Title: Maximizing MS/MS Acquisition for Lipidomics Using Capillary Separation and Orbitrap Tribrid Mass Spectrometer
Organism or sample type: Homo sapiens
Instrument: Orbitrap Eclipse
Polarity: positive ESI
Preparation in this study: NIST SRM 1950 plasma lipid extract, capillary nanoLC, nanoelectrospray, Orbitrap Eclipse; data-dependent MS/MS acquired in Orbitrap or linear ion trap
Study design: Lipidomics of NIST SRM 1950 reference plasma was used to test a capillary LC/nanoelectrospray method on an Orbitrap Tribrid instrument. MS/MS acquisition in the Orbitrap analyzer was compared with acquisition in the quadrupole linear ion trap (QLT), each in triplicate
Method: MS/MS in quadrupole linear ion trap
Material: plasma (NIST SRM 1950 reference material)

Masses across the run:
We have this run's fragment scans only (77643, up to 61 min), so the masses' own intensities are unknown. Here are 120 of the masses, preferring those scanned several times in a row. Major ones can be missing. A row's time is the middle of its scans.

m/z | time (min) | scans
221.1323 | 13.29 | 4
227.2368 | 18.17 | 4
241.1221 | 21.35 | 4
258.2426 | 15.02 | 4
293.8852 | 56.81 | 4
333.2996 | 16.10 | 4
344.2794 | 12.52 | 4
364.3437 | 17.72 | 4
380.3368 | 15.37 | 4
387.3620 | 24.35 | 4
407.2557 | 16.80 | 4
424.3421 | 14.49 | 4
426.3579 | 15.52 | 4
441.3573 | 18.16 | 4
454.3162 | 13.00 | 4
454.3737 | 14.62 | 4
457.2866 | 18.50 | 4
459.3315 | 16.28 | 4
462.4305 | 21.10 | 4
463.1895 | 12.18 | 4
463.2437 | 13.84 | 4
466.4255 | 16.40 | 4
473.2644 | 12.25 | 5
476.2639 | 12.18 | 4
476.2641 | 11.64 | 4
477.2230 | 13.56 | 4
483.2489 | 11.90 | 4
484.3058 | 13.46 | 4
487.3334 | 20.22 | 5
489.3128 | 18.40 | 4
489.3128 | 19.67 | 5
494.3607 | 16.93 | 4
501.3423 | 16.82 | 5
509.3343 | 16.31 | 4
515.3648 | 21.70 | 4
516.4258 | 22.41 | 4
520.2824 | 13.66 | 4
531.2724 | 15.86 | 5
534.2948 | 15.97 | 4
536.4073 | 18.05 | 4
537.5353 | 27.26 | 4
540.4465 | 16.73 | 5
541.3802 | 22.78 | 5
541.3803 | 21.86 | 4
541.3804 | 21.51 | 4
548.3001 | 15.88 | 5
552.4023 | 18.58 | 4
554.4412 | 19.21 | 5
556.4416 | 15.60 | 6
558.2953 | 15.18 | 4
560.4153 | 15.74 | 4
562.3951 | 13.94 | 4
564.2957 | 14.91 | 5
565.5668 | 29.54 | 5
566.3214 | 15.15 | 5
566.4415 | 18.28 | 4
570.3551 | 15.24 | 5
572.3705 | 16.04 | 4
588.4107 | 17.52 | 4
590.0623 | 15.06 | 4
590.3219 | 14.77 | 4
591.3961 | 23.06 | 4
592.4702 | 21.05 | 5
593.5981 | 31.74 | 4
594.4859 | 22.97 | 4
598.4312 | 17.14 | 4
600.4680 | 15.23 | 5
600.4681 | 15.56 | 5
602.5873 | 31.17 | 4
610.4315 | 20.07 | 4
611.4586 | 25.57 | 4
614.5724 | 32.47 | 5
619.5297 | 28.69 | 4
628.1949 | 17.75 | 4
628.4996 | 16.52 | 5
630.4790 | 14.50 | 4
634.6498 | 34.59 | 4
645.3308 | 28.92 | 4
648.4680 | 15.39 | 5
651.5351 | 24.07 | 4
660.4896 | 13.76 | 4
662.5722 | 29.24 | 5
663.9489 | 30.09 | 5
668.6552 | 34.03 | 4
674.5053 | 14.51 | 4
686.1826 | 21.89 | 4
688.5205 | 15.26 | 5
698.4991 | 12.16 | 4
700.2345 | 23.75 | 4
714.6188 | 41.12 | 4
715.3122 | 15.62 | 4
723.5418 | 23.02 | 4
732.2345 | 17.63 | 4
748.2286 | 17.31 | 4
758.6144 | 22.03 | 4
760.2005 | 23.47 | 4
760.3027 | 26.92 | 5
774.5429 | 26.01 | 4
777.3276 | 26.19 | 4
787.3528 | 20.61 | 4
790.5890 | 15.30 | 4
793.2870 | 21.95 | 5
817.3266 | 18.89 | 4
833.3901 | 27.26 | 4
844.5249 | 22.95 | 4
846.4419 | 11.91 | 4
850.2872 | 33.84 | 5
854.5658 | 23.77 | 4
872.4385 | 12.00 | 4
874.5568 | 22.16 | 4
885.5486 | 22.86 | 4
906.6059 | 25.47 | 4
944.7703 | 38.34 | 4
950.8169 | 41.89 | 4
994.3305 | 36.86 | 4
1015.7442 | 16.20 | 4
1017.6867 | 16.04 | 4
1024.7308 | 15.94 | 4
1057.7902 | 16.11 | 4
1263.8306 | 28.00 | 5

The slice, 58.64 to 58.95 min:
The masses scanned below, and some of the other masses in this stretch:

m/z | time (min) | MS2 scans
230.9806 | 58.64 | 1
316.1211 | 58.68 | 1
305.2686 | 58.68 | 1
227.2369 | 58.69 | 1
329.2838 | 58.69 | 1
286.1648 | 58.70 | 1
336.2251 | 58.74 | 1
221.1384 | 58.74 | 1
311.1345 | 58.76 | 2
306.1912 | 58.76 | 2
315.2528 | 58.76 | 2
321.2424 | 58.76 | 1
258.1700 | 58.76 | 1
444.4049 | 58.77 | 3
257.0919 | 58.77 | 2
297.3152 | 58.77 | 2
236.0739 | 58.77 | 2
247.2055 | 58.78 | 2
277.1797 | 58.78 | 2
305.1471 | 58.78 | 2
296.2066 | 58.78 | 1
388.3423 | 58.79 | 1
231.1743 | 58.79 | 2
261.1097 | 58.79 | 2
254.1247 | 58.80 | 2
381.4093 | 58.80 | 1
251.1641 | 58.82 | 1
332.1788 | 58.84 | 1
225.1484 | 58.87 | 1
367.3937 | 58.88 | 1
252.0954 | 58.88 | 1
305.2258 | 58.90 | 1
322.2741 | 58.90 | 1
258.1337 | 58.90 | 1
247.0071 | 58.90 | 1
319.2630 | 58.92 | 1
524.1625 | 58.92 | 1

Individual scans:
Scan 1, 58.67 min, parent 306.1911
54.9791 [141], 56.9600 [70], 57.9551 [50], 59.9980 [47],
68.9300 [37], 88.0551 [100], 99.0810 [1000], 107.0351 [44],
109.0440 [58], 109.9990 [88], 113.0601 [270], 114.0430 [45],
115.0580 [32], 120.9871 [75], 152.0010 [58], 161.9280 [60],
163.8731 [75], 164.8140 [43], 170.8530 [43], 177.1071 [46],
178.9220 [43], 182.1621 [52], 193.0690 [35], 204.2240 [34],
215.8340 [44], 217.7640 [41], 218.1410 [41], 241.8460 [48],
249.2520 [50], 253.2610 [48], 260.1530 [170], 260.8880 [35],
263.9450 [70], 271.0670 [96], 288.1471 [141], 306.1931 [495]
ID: Best ion formula, uncertain: C14H28NO6+. (p = 0.59).
Assigned peaks: m/z 306.1931 precursor | m/z 113.0601 C6H9O2+ | m/z 99.0810 C6H11O+

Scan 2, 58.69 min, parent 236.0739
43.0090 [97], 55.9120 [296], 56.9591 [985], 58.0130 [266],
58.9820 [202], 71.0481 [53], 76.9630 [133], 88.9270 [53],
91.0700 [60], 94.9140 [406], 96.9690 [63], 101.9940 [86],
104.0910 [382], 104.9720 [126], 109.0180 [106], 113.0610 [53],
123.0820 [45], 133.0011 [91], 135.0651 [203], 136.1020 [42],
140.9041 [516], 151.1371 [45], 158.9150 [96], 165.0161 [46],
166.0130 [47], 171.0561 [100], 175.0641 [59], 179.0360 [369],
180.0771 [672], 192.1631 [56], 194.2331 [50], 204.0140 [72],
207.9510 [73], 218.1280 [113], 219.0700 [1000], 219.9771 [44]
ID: Best ion formula, uncertain: C12H14NO2S+.

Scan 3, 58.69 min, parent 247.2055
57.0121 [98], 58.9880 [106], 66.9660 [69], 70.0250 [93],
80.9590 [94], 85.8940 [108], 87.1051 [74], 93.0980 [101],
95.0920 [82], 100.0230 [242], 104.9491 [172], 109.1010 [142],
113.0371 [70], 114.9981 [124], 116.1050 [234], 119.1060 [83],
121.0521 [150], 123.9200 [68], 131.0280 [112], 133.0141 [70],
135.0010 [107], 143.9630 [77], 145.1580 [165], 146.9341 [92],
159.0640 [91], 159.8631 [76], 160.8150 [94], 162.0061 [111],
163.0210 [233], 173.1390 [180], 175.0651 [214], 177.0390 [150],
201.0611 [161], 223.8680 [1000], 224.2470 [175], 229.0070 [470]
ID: No confident match or formula.

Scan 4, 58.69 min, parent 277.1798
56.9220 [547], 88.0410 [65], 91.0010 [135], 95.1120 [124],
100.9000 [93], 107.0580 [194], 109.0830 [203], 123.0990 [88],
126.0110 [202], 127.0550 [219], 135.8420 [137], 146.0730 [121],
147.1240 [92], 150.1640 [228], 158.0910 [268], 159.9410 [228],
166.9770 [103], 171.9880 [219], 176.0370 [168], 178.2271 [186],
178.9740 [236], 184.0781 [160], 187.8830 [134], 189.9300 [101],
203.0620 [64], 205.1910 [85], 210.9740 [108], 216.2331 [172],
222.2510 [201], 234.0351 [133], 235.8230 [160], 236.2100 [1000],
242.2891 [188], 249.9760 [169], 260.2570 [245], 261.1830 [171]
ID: Best ion formula, uncertain: C17H25O3+. Some main peaks are unassigned, so the spectrum may be mixed.

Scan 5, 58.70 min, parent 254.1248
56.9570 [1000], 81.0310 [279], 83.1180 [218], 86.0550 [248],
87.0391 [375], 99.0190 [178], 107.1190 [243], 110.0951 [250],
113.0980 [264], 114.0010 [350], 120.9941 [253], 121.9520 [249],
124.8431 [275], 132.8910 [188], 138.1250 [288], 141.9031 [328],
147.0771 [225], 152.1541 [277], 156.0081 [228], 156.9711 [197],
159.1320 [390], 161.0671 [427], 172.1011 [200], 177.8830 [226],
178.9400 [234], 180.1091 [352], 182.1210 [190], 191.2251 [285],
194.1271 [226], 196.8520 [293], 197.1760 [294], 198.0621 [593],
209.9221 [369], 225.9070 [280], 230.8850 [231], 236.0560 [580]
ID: Neutral losses: C4H8 to 198.0621.

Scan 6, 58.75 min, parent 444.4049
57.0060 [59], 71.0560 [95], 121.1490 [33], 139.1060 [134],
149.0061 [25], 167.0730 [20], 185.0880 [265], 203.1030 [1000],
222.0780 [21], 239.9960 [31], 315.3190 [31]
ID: Composition C26H54NO4+; not identified further. A better scan would help confirm this. Some main peaks are unassigned, so the spectrum may be mixed.

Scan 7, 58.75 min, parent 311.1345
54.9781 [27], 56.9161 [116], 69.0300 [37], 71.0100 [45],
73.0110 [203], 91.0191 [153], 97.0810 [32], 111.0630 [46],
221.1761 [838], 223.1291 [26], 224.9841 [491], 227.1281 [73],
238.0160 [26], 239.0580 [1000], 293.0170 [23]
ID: Reads as siloxane background ion. A better scan would help confirm this. (p = 0.93)

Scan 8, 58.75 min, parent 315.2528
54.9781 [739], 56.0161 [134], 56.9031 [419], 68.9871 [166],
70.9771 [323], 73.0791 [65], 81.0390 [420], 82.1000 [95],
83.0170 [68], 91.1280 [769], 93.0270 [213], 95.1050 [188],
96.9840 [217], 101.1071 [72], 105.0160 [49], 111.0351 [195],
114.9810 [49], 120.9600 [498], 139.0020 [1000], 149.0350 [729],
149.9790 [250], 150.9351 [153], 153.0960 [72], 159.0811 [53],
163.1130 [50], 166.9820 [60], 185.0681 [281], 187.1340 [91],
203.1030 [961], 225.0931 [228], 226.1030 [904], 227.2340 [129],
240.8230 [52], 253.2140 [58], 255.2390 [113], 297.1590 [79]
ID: Best ion formula, uncertain: C18H35O4+. Some main peaks are unassigned, so the spectrum may be mixed.

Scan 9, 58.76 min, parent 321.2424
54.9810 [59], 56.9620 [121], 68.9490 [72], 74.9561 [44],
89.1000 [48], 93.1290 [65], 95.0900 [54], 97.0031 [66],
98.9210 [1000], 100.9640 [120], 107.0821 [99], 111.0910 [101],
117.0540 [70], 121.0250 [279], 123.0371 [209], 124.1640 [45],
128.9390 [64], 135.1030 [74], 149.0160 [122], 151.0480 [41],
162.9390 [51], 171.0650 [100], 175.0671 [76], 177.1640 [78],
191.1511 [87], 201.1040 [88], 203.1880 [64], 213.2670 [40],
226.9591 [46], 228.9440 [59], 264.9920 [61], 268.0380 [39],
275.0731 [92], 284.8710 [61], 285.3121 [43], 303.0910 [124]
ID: Best ion formula, uncertain: C20H33O3+. Some main peaks are unassigned, so the spectrum may be mixed.

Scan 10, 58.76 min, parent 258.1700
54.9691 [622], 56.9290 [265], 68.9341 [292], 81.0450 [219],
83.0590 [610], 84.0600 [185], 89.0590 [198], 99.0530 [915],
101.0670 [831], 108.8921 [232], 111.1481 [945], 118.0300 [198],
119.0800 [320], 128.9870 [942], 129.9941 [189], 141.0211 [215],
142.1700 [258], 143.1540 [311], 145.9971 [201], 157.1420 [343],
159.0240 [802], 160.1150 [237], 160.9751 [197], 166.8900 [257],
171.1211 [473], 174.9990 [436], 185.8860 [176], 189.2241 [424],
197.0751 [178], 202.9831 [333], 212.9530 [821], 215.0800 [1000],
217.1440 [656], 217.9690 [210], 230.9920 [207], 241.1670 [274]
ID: Unassigned.

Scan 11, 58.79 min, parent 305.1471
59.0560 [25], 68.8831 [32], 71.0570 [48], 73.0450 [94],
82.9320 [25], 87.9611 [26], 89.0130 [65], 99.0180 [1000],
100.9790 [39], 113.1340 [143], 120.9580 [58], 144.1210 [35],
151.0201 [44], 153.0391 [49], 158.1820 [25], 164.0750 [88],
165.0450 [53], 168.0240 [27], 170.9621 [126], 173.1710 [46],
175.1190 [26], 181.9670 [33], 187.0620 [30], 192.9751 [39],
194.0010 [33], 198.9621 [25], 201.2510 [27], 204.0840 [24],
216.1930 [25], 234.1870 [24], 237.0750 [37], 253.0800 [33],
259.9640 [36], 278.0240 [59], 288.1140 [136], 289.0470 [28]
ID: Best ion formula, uncertain: C14H22N2NaO4+. A better scan would help confirm this. (p = 0.77).
Assigned peaks: m/z 99.0180 C3H3N2O2+

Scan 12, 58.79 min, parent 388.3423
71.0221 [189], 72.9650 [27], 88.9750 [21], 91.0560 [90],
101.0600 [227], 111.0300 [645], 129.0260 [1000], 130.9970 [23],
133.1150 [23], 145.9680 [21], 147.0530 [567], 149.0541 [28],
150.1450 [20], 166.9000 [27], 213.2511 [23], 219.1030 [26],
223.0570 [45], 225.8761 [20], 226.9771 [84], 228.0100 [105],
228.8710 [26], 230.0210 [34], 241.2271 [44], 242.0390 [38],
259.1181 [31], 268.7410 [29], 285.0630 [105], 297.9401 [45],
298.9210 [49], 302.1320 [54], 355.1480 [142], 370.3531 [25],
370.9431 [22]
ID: Best ion formula, uncertain: C22H46NO4+. A better scan would help confirm this. Some main peaks are unassigned, so the spectrum may be mixed.

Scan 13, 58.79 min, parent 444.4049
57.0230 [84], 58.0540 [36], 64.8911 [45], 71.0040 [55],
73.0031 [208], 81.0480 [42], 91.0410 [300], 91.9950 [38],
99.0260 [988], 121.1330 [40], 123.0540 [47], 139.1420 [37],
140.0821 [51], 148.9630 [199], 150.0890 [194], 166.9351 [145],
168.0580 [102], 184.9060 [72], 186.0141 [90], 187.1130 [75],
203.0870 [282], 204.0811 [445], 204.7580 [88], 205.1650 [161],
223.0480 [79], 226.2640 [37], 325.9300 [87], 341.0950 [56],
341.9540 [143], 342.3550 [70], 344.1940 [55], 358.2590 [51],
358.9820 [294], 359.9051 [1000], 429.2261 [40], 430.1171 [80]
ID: Composition C26H54NO4+; not identified further. A better scan would help confirm this. Some main peaks are unassigned, so the spectrum may be mixed.

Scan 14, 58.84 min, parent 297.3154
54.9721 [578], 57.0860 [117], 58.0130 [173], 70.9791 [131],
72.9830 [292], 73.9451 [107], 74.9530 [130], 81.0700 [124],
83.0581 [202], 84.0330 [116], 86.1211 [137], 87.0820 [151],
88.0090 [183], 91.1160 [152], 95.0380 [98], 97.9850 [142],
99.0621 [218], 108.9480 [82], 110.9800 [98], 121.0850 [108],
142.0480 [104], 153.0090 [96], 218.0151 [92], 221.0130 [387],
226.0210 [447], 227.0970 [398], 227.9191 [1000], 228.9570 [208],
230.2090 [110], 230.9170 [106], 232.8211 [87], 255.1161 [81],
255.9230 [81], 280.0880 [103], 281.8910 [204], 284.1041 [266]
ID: Not annotated.

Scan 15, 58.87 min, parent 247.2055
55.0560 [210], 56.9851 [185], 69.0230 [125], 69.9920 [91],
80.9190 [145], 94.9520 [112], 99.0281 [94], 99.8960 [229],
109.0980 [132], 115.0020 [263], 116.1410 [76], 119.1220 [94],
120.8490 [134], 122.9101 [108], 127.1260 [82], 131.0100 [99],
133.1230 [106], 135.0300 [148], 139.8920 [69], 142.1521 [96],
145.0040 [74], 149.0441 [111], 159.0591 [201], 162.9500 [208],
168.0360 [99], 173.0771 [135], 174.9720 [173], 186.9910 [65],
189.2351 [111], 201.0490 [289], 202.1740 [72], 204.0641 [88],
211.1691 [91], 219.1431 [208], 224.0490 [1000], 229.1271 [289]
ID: Not annotated.

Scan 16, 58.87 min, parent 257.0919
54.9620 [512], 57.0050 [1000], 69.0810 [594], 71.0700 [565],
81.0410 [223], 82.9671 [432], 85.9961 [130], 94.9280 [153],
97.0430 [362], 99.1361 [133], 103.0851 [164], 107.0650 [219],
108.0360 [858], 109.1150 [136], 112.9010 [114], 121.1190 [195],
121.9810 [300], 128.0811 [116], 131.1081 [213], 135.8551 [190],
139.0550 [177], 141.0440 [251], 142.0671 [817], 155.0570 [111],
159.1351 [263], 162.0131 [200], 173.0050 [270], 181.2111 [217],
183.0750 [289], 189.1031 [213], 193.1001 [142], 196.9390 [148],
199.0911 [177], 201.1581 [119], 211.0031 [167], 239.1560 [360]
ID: No confident match or formula.

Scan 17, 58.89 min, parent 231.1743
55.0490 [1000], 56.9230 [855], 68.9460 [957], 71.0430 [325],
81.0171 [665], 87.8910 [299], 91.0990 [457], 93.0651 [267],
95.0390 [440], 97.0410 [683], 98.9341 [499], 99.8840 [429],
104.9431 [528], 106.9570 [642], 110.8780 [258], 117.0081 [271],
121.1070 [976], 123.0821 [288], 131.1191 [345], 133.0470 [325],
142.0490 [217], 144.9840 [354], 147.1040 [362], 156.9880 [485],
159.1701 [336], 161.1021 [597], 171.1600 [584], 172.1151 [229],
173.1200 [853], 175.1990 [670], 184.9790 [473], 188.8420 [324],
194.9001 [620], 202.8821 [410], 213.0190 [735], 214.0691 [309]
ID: No annotation.

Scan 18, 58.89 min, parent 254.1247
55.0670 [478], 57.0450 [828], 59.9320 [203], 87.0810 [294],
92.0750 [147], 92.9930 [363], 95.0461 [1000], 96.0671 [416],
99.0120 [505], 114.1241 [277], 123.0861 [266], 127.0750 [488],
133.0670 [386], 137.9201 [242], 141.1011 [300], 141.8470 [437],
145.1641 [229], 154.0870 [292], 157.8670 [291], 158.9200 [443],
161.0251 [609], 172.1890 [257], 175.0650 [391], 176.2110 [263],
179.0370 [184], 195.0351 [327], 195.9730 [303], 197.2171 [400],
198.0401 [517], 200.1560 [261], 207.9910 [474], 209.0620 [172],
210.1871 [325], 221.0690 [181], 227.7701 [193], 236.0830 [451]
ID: Unknown.

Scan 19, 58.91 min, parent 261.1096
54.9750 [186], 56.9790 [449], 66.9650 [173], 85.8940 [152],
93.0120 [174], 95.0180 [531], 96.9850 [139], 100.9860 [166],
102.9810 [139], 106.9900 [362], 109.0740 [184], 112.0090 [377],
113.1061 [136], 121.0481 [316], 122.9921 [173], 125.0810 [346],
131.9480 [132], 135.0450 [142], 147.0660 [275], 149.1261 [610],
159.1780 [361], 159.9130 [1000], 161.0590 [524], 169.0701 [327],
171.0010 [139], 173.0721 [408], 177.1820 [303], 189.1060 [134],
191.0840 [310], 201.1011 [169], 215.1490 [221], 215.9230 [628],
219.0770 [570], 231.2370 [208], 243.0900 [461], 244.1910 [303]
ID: Best ion formula, uncertain: C13H18NaO4+. This ion alone may not settle the call. Some main peaks are unassigned, so the spectrum may be mixed.

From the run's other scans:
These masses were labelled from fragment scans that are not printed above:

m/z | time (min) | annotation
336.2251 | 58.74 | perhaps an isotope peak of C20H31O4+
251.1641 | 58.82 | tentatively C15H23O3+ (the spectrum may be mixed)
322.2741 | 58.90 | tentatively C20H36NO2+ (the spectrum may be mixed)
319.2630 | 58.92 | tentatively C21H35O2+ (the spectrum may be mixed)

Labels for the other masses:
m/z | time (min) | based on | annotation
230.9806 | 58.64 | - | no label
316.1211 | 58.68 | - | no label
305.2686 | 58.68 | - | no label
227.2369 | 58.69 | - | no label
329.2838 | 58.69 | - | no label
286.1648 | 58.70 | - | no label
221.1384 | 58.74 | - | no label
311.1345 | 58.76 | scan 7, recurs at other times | probably a siloxane background ion (perhaps background, or a peak's tail)
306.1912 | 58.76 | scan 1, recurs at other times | tentatively C14H28NO6+ (perhaps background, or a peak's tail)
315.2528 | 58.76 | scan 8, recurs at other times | tentatively C18H35O4+ (the spectrum may be mixed) (perhaps background, or a peak's tail)
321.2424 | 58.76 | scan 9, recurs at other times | tentatively C20H33O3+ (the spectrum may be mixed) (perhaps background, or a peak's tail)
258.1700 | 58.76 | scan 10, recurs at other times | no label (perhaps background, or a peak's tail)
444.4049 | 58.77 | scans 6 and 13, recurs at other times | probably C26H54NO4+ (the spectrum may be mixed) (perhaps background, or a peak's tail)
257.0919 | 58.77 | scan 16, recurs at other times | no label (perhaps background, or a peak's tail)
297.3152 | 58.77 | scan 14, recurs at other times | no label (perhaps background, or a peak's tail)
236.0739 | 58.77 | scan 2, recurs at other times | tentatively C12H14NO2S+ (perhaps background, or a peak's tail)
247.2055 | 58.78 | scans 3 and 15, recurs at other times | no label (perhaps background, or a peak's tail)
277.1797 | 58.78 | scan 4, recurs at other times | tentatively C17H25O3+ (the spectrum may be mixed) (perhaps background, or a peak's tail)
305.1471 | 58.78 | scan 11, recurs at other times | tentatively C14H22N2NaO4+ (perhaps background, or a peak's tail)
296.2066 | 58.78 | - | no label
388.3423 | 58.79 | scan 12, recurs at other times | tentatively C22H46NO4+ (the spectrum may be mixed) (perhaps background, or a peak's tail)
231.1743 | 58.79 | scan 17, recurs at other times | no label (perhaps background, or a peak's tail)
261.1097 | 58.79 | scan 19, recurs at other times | tentatively C13H18NaO4+ (the spectrum may be mixed) (perhaps background, or a peak's tail)
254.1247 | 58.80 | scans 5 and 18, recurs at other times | no label (perhaps background, or a peak's tail)
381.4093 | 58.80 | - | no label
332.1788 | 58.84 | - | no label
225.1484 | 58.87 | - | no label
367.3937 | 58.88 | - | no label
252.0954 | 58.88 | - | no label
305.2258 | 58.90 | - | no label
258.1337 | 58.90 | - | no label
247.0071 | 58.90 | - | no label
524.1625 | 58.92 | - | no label